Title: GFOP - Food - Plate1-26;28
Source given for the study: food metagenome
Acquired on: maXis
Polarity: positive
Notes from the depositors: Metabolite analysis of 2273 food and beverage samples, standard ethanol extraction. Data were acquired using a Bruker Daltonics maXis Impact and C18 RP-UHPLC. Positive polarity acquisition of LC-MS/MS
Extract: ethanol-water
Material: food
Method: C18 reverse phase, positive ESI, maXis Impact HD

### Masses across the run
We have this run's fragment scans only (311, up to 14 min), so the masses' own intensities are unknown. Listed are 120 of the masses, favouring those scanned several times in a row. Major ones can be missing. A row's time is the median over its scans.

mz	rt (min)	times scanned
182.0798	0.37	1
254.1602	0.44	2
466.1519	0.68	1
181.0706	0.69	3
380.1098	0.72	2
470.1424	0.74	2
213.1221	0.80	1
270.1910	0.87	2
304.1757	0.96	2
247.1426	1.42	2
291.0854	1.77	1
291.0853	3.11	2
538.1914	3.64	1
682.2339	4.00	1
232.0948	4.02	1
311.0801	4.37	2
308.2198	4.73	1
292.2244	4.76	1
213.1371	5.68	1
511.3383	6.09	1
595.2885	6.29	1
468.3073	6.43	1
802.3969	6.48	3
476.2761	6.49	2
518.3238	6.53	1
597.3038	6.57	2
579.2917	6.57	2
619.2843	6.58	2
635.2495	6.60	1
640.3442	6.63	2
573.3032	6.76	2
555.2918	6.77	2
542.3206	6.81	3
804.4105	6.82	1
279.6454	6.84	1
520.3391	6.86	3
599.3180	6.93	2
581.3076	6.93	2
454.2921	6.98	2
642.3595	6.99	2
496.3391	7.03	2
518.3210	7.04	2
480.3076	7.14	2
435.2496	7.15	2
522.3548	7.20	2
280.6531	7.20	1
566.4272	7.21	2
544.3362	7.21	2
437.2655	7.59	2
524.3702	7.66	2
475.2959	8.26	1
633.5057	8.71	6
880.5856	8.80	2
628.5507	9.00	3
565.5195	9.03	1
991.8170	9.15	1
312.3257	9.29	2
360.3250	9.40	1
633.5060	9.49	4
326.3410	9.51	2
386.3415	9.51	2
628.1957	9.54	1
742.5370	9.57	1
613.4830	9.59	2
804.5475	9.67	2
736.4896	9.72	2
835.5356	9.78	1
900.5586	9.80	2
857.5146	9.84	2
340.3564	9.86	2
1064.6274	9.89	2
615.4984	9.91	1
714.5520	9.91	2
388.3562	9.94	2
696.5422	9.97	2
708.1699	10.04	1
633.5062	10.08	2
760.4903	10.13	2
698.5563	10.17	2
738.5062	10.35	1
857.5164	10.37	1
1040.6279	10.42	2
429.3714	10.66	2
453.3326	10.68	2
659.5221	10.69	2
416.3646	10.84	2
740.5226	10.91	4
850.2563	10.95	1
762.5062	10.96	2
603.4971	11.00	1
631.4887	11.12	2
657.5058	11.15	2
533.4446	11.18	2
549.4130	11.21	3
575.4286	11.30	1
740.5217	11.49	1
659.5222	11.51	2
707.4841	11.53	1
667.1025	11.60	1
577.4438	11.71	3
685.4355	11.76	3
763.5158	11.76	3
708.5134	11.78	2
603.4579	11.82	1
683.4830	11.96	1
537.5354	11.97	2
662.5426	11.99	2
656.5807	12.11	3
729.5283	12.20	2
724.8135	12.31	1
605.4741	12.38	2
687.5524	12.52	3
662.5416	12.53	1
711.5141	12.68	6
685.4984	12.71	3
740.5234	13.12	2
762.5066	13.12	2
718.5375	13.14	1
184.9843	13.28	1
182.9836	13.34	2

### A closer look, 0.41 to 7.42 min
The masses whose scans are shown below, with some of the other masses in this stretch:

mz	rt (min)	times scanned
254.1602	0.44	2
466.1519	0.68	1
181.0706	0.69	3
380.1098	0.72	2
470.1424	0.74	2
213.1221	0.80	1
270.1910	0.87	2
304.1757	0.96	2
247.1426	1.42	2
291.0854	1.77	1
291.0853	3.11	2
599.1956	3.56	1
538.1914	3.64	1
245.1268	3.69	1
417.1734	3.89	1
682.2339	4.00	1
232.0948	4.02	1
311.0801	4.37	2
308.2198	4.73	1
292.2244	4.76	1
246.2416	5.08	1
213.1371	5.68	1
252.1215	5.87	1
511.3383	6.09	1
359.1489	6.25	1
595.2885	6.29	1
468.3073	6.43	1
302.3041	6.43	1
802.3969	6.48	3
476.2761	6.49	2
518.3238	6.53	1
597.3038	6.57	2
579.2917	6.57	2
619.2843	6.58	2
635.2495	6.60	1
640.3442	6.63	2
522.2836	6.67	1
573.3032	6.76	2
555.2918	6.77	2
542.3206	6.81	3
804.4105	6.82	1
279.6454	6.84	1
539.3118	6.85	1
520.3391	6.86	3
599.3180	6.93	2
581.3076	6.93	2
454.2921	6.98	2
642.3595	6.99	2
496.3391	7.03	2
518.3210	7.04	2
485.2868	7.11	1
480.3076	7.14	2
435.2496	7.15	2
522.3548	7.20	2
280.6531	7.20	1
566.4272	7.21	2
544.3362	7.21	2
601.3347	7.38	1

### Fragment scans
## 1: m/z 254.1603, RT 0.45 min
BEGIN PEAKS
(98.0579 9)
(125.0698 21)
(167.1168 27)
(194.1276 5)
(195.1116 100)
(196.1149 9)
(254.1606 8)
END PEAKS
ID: Tentatively Verpacamide A, NC(N)=NCCCC1NC(=O)C2CCCN2C1=O or a related isomer (C11H19N5O2, [M+H]+). (p = 0.68). Class: Carboxylic acids and derivatives.
Fragment ions:
254.1606 precursor
195.1116 C10H15N2O2+ (CH5N3 lost)
194.1276 C10H16N3O+ (CH4N2O lost)
167.1168 C9H15N2O+ (C2H5N3O lost)
125.0698 C6H9N2O+ (C5H11N3O lost)

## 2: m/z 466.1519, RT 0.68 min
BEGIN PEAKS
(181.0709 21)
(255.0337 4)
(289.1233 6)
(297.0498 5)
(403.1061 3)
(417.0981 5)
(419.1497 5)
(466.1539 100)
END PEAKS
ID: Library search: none. Ranked ion formulas (unconfirmed): C22H28NO8S+, score 0.34.

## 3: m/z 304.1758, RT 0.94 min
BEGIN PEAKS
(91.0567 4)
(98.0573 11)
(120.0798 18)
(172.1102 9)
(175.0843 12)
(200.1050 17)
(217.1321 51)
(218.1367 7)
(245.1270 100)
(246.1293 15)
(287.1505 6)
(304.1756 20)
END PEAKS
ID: Likely N=C(N)NCCCC1NC(=O)C(Cc2ccccc2)NC1=O or a close isomer (C15H21N5O2, [M+H]+). (p = 0.79).
Fragment ions:
304.1756 precursor
245.1270 C14H17N2O2+ (CH5N3 lost)
217.1321 C13H17N2O+ (C2H5N3O lost)
200.1050 C13H14NO+ (C2H8N4O lost)
175.0843 C10H11N2O+ (C5H11N3O lost)
172.1102 C12H14N+ (C3H8N4O2 lost)
120.0798 C8H10N+ (C7H12N4O2 lost)

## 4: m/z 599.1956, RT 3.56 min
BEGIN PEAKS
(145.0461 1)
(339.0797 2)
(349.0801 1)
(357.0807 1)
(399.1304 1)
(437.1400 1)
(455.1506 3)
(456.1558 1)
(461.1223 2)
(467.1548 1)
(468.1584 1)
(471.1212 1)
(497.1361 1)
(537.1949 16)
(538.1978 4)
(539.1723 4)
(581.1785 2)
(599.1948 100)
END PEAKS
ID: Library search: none. No formula scored well. Precursor loses H2O to 581.1785, C2H4O2 to 539.1723.

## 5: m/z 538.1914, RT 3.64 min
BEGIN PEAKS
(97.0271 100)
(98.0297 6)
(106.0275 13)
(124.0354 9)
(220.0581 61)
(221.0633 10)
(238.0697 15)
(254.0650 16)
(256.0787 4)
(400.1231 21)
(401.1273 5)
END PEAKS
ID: Tentatively O=C(OCC1(O)COC(OC2C(Oc3ccc(CCO)cc3)OC(CO)C(O)C2O)C1O)c1cccnc1 or a related isomer (C25H31NO12, [M+H]+). (p = 0.56). Class: Organooxygen compounds.
Fragment ions:
256.0787 C11H14NO6+
254.0650 C11H12NO6+
238.0697 C11H12NO5+
220.0581 C11H10NO4+
106.0275 C6H4NO+
97.0271 C5H5O2+

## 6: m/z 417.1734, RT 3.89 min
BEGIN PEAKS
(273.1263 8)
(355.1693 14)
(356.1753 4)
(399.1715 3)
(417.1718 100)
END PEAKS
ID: Best ion formula, uncertain: C17H30NaO10+. A better scan would help confirm this.

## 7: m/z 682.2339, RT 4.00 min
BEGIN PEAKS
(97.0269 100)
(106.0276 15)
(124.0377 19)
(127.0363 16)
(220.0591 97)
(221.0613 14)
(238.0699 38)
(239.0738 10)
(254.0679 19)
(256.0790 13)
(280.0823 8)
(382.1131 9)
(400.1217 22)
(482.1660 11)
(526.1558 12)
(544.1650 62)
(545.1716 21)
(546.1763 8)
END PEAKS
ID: Ion C31H40NO16+, likely [M+H]+ of C31H39NO16; structure open. (p = 0.81).
Fragment ions:
545.1716 C23H31NO14+•
482.1660 C15H32NO16+
400.1217 C17H22NO10+
256.0790 C11H14NO6+
238.0699 C11H12NO5+
220.0591 C11H10NO4+
124.0377 C6H6NO2+
106.0276 C6H4NO+
97.0269 C5H5O2+

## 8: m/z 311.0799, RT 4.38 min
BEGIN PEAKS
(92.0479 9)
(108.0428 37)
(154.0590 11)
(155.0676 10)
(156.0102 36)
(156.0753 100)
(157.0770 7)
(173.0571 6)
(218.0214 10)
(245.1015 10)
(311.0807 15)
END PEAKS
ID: [M+H]+ of C12H14N4O4S, probably Sulfadimethoxine, COc1cc(NS(=O)(=O)c2ccc(N)cc2)nc(OC)n1. (p = 0.79). Class: Benzene and substituted derivatives.
Structure candidates for C12H14N4O4S [M+H]+, most likely first:
Sulfadimethoxine, COc1cc(NS(=O)(=O)c2ccc(N)cc2)nc(OC)n1 79%
sulphamoprine, COc1cc(OC)nc(NS(=O)(=O)c2ccc(N)cc2)n1 9%
Sulfadoxine, COc1ncnc(NS(=O)(=O)c2ccc(N)cc2)c1OC 5%
other 7%
Fragment ions:
311.0807 precursor
245.1015 C12H13N4O2+ (H2O2S lost)
218.0214 C6H8N3O4S+ (*S(=O)(=O)Nc1cc(OC)nc(OC)n1)
156.0753 C6H10N3O2+ (*Nc1cc(OC)nc(OC)n1)
156.0102 C6H6NO2S+ (*S(=O)(=O)c1ccc(N)cc1)
155.0676 C6H9N3O2+•
154.0590 C6H8N3O2+ (*Nc1cc(OC)nc(OC)n1)
108.0428 C6H6NO+
92.0479 C6H6N+ (*c1ccc(N)cc1)

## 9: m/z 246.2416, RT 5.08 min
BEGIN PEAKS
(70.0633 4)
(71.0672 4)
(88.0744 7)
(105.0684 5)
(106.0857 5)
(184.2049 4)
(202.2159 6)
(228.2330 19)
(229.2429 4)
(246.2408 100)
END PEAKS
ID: Ion formula C14H32NO2+; adduct and structure open.

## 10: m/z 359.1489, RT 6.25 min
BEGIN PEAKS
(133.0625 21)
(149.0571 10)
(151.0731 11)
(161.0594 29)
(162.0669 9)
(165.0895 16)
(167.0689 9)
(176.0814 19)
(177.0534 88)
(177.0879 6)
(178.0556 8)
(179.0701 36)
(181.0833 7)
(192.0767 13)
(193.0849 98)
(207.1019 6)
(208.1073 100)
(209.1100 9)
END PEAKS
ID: Ion C20H23O6+, likely [M+H]+ of C20H22O6; structure open. (p = 0.75).
Structure candidates for C20H22O6 [M+H]+, most likely first:
COc1cc(C2Oc3cc(C(C)=O)ccc3OC2C)cc(OC)c1OC (in silico) 15%
other 85%
Fragment ions:
208.1073 C12H16O3+•
193.0849 C11H13O3+ (C9H10O3 lost)
192.0767 C11H12O3+•
181.0833 C10H13O3+ (C10H10O3 lost)
177.0534 C10H9O3+ (C10H14O3 lost)
176.0814 C11H12O2+•
167.0689 C9H11O3+ (C11H12O3 lost)
165.0895 C10H13O2+ (C10H10O4 lost)
151.0731 C9H11O2+

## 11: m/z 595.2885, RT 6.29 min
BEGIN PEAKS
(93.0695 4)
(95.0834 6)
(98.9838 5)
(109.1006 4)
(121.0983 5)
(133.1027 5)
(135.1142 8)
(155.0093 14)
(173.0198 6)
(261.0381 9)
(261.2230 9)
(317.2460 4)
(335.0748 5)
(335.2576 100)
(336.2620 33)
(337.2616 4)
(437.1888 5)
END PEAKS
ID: Ion formula C27H48O12P+; adduct and structure open.

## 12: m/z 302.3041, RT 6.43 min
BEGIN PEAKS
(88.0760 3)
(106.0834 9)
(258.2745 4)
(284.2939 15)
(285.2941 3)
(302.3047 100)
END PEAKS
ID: Ion C18H40NO2+, likely [M+H]+ of C18H39NO2; structure open.

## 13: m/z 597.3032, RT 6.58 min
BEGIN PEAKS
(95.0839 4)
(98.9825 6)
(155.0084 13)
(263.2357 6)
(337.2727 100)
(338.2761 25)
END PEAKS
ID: A weak lead: LPI 18:2, C27H49O12P, [M+H]+. (p = 0.67).
Fragment ions:
337.2727 C21H37O3+
263.2357 C18H31O+
155.0084 C3H8O5P+
98.9825 H4O4P+
95.0839 C7H11+

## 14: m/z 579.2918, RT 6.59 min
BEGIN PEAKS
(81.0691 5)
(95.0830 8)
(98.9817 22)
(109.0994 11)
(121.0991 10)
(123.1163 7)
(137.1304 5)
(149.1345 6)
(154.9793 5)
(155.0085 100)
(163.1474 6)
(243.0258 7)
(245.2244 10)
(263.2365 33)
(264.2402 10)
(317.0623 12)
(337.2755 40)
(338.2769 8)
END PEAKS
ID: Appears at about the same time as scan 13, and the two masses fit one molecule, C27H49O12P, as [M+H]+ there and [M+H-H2O]+ here. The ion is then C27H48O11P+.
Fragment ions:
245.2244 C18H29+
243.0258 C13H7O5+
163.1474 C12H19+
155.0085 C3H8O5P+
137.1304 C10H17+
123.1163 C9H15+
121.0991 C9H13+
109.0994 C8H13+
81.0691 C6H9+

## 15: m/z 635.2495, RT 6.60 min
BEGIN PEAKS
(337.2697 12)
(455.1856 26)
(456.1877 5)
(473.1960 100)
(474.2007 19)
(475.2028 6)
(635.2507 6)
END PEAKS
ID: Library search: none. No formula scored well. Precursor loses C6H10O5 to 473.1960, C6H12O6 to 455.1856.

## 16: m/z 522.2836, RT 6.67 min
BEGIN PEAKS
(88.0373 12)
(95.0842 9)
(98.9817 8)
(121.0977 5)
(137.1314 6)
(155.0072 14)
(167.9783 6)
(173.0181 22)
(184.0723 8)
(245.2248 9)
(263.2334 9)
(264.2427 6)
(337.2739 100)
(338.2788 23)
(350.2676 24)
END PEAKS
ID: Ion formula C24H45NO9P+; adduct and structure open. A better scan would help confirm this.

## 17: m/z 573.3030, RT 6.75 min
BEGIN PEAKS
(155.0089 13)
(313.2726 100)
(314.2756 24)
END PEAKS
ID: Probably LPI 16:0, C25H49O12P, as [M+H]+. (p = 0.90).
Fragment ions:
313.2726 C19H37O3+
155.0089 C3H8O5P+

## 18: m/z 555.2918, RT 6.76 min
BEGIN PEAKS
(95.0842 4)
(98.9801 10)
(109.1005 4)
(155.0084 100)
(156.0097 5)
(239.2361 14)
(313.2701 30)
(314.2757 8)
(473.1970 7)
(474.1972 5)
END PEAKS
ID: Probably LPI 16:0, C25H49O12P, as [M+H-H2O]+. (p = 0.74).
Fragment ions:
313.2701 C19H37O3+
239.2361 C16H31O+
155.0084 C3H8O5P+
109.1005 C8H13+
95.0842 C7H11+

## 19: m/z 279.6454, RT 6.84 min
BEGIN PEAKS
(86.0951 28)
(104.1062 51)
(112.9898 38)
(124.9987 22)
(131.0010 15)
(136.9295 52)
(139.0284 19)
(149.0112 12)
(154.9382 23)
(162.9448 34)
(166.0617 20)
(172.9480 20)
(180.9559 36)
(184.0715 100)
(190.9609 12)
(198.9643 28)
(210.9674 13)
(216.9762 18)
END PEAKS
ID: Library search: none. No formula scored well.

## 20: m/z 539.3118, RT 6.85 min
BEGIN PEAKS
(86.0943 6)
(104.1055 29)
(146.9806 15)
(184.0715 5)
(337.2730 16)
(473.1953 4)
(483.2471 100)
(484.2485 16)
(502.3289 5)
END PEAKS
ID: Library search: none. No formula scored well. Precursor loses C4H8 to 483.2471. Small ions: 104.1055 C5H14NO+. Commonly read as 104.1055 (choline), though other structures fit.

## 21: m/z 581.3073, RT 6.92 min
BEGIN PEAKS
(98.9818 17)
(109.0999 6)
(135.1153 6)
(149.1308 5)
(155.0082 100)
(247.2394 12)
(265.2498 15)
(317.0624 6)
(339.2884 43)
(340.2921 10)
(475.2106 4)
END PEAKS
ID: A weak lead: LPI 18:1, C27H51O12P, [M+H-H2O]+. (p = 0.53).
Fragment ions:
265.2498 C18H33O+
247.2394 C18H31+
155.0082 C3H8O5P+
149.1308 C11H17+
135.1153 C10H15+
109.0999 C8H13+

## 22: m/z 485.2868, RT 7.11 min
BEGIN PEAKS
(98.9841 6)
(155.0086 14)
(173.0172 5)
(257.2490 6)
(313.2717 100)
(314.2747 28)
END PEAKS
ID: Probably LPG 16:0, C22H45O9P, as [M+H]+. (p = 0.89).
Fragment ions:
313.2717 C19H37O3+ (C3H9O6P lost)
155.0086 C3H8O5P+
98.9841 H4O4P+

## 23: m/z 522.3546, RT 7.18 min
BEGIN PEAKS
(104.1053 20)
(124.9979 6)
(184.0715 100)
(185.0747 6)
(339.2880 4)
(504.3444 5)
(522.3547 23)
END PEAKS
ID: LPC 18:1, C26H52NO7P, [M+H]+; lysophosphatidylcholine by its class-specific fragments. Double-bond position and branching are not determined.
Fragment ions:
522.3547 precursor
339.2880 C21H39O3+ (C5H14NO4P lost)
184.0715 C5H15NO4P+
124.9979 C2H6O4P+
104.1053 C5H14NO+

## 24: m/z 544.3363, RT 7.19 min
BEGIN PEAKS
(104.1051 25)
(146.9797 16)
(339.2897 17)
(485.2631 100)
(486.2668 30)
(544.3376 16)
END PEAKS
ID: Comes out with scan 23, and the two masses fit one molecule, C26H52NO7P, as [M+H]+ there and [M+Na]+ here. The ion is then C26H52NNaO7P+.

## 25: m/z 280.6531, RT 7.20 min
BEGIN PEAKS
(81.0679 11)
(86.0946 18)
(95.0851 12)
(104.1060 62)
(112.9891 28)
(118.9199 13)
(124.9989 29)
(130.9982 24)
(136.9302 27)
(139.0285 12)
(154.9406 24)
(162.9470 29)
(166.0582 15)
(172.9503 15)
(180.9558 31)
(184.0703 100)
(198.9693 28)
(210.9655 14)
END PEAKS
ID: Reads as inorganic or metal-containing ion. (p = 0.80)

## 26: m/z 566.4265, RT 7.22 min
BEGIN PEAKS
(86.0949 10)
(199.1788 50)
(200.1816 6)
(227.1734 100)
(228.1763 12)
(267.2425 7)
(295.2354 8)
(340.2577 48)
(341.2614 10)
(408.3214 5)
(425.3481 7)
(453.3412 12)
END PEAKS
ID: Ion C30H56N5O5+, likely [M+H]+ of C30H55N5O5; structure open. (p = 0.99). Class: Carboxylic acids and derivatives.
Structure candidates for C30H55N5O5 [M+H]+, most likely first:
CC(C)CC1NC(=O)C(CC(C)C)NC(=O)C(CC(C)C)NC(=O)C(CC(C)C)NC(=O)C(CC(C)C)NC1=O 19%
Viscumamide, CCC(C)C1NC(=O)C(CC(C)C)NC(=O)C(C(C)CC)NC(=O)C(CC(C)C)NC(=O)C(CC(C)C)NC1=O 13%
Clavatustide C, CCC(C)C1NC(=O)C(CC(C)C)NC(=O)C(CC(C)C)NC(=O)C(CC(C)C)NC(=O)C(C(C)CC)NC1=O 7%
Cyclo-(L-Ile-Leu-Leu-Leu-Leu), CCC(C)C1NC(=O)C(CC(C)C)NC(=O)C(CC(C)C)NC(=O)C(CC(C)C)NC(=O)C(CC(C)C)NC1=O 7%
other 54%
Fragment ions:
425.3481 C28H45N2O+
408.3214 C28H42NO+
295.2354 C17H31N2O2+
227.1734 C12H23N2O2+
199.1788 C11H23N2O+
86.0949 C5H12N+

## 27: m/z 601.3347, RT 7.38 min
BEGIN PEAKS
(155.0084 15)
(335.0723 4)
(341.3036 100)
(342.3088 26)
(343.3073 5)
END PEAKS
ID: Probably LPI 18:0, C27H53O12P, as [M+H]+. (p = 0.78).
Fragment ions:
341.3036 C21H41O3+
335.0723 C9H20O11P+
155.0084 C3H8O5P+

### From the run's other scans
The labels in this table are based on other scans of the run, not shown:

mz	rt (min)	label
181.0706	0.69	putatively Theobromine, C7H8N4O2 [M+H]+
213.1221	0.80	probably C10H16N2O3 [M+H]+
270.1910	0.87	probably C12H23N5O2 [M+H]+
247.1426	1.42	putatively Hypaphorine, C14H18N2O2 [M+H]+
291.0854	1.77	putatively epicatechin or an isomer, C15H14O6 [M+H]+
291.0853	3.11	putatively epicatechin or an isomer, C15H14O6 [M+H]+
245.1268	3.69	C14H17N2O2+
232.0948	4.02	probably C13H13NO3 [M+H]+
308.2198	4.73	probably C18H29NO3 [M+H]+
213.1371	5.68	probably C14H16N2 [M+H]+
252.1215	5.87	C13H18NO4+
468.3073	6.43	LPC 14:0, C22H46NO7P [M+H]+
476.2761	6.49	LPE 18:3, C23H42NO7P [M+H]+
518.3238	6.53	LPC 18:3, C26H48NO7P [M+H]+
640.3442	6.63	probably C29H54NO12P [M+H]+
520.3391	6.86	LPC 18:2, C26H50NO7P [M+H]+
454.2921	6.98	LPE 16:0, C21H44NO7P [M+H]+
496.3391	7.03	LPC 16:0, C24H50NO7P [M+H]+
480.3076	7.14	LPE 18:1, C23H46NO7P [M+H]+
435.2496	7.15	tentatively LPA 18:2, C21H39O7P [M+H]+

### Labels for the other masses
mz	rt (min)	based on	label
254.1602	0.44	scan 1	tentatively Verpacamide A or an isomer, C11H19N5O2 [M+H]+
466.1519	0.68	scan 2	not assigned
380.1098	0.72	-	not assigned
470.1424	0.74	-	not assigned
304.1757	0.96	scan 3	likely N=C(N)NCCCC1NC(=O)C(Cc2ccccc2)NC1=O or an isomer, C15H21N5O2 [M+H]+
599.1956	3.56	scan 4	not assigned
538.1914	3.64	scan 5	tentatively O=C(OCC1(O)COC(OC2C(Oc3ccc(CCO)cc3)OC(CO)C(O)C2O)C1O)c1cccnc1 or an isomer, C25H31NO12 [M+H]+
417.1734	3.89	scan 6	tentatively C17H30NaO10+
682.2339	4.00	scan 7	probably C31H39NO16 [M+H]+
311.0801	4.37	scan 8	likely Sulfadimethoxine, C12H14N4O4S [M+H]+, often an added standard
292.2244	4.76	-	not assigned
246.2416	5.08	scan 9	probably C14H32NO2+
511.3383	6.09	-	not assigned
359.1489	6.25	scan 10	probably C20H22O6 [M+H]+
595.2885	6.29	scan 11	probably C27H48O12P+
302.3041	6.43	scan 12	probably C18H39NO2 [M+H]+
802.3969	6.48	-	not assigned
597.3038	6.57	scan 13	tentatively LPI 18:2, C27H49O12P [M+H]+
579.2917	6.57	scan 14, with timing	probably [M+H-H2O]+ of the molecule that gives 597.3038 (tentatively LPI 18:2)
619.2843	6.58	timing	probably [M+Na]+ of the molecule that gives 597.3038 (tentatively LPI 18:2)
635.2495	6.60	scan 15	not assigned
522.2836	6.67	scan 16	probably C24H45NO9P+
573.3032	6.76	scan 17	likely LPI 16:0, C25H49O12P [M+H]+
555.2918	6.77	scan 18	likely LPI 16:0, C25H49O12P [M+H-H2O]+
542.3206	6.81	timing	probably [M+Na]+ of the molecule that gives 520.3391 (LPC 18:2)
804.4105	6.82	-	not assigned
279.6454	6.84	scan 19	not assigned
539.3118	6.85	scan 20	not assigned
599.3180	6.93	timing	probably [M+H]+ of the molecule that gives 581.3076 (tentatively LPI 18:1)
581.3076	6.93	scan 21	tentatively LPI 18:1, C27H51O12P [M+H-H2O]+
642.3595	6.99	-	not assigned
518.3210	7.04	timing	probably [M+Na]+ of the molecule that gives 496.3391 (LPC 16:0)
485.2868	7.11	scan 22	likely LPG 16:0, C22H45O9P [M+H]+
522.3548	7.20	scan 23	LPC 18:1, C26H52NO7P [M+H]+
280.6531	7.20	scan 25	probably an inorganic or metal-containing ion
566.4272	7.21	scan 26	probably C30H55N5O5 [M+H]+
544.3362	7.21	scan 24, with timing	probably [M+Na]+ of the molecule that gives 522.3548 (LPC 18:1)
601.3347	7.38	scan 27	likely LPI 18:0, C27H53O12P [M+H]+

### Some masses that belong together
- At 6.57 min, 3 masses probably come from one molecule, tentatively LPI 18:2 (C27H49O12P): 597.3038 [M+H]+, 619.2843 [M+Na]+ and 579.2917 [M+H-H2O]+.
- At 6.86 min, 2 masses probably come from one molecule, LPC 18:2 (C26H50NO7P): 520.3391 [M+H]+ and 542.3206 [M+Na]+.
- At 6.93 min, 2 masses probably come from one molecule, tentatively LPI 18:1 (C27H51O12P): 581.3076 [M+H-H2O]+ and 599.3180 [M+H]+.
- At 7.03 min, 2 masses probably come from one molecule, LPC 16:0 (C24H50NO7P): 496.3391 [M+H]+ and 518.3210 [M+Na]+.
- At 7.20 min, 2 masses probably come from one molecule, LPC 18:1 (C26H52NO7P): 522.3548 [M+H]+ and 544.3362 [M+Na]+.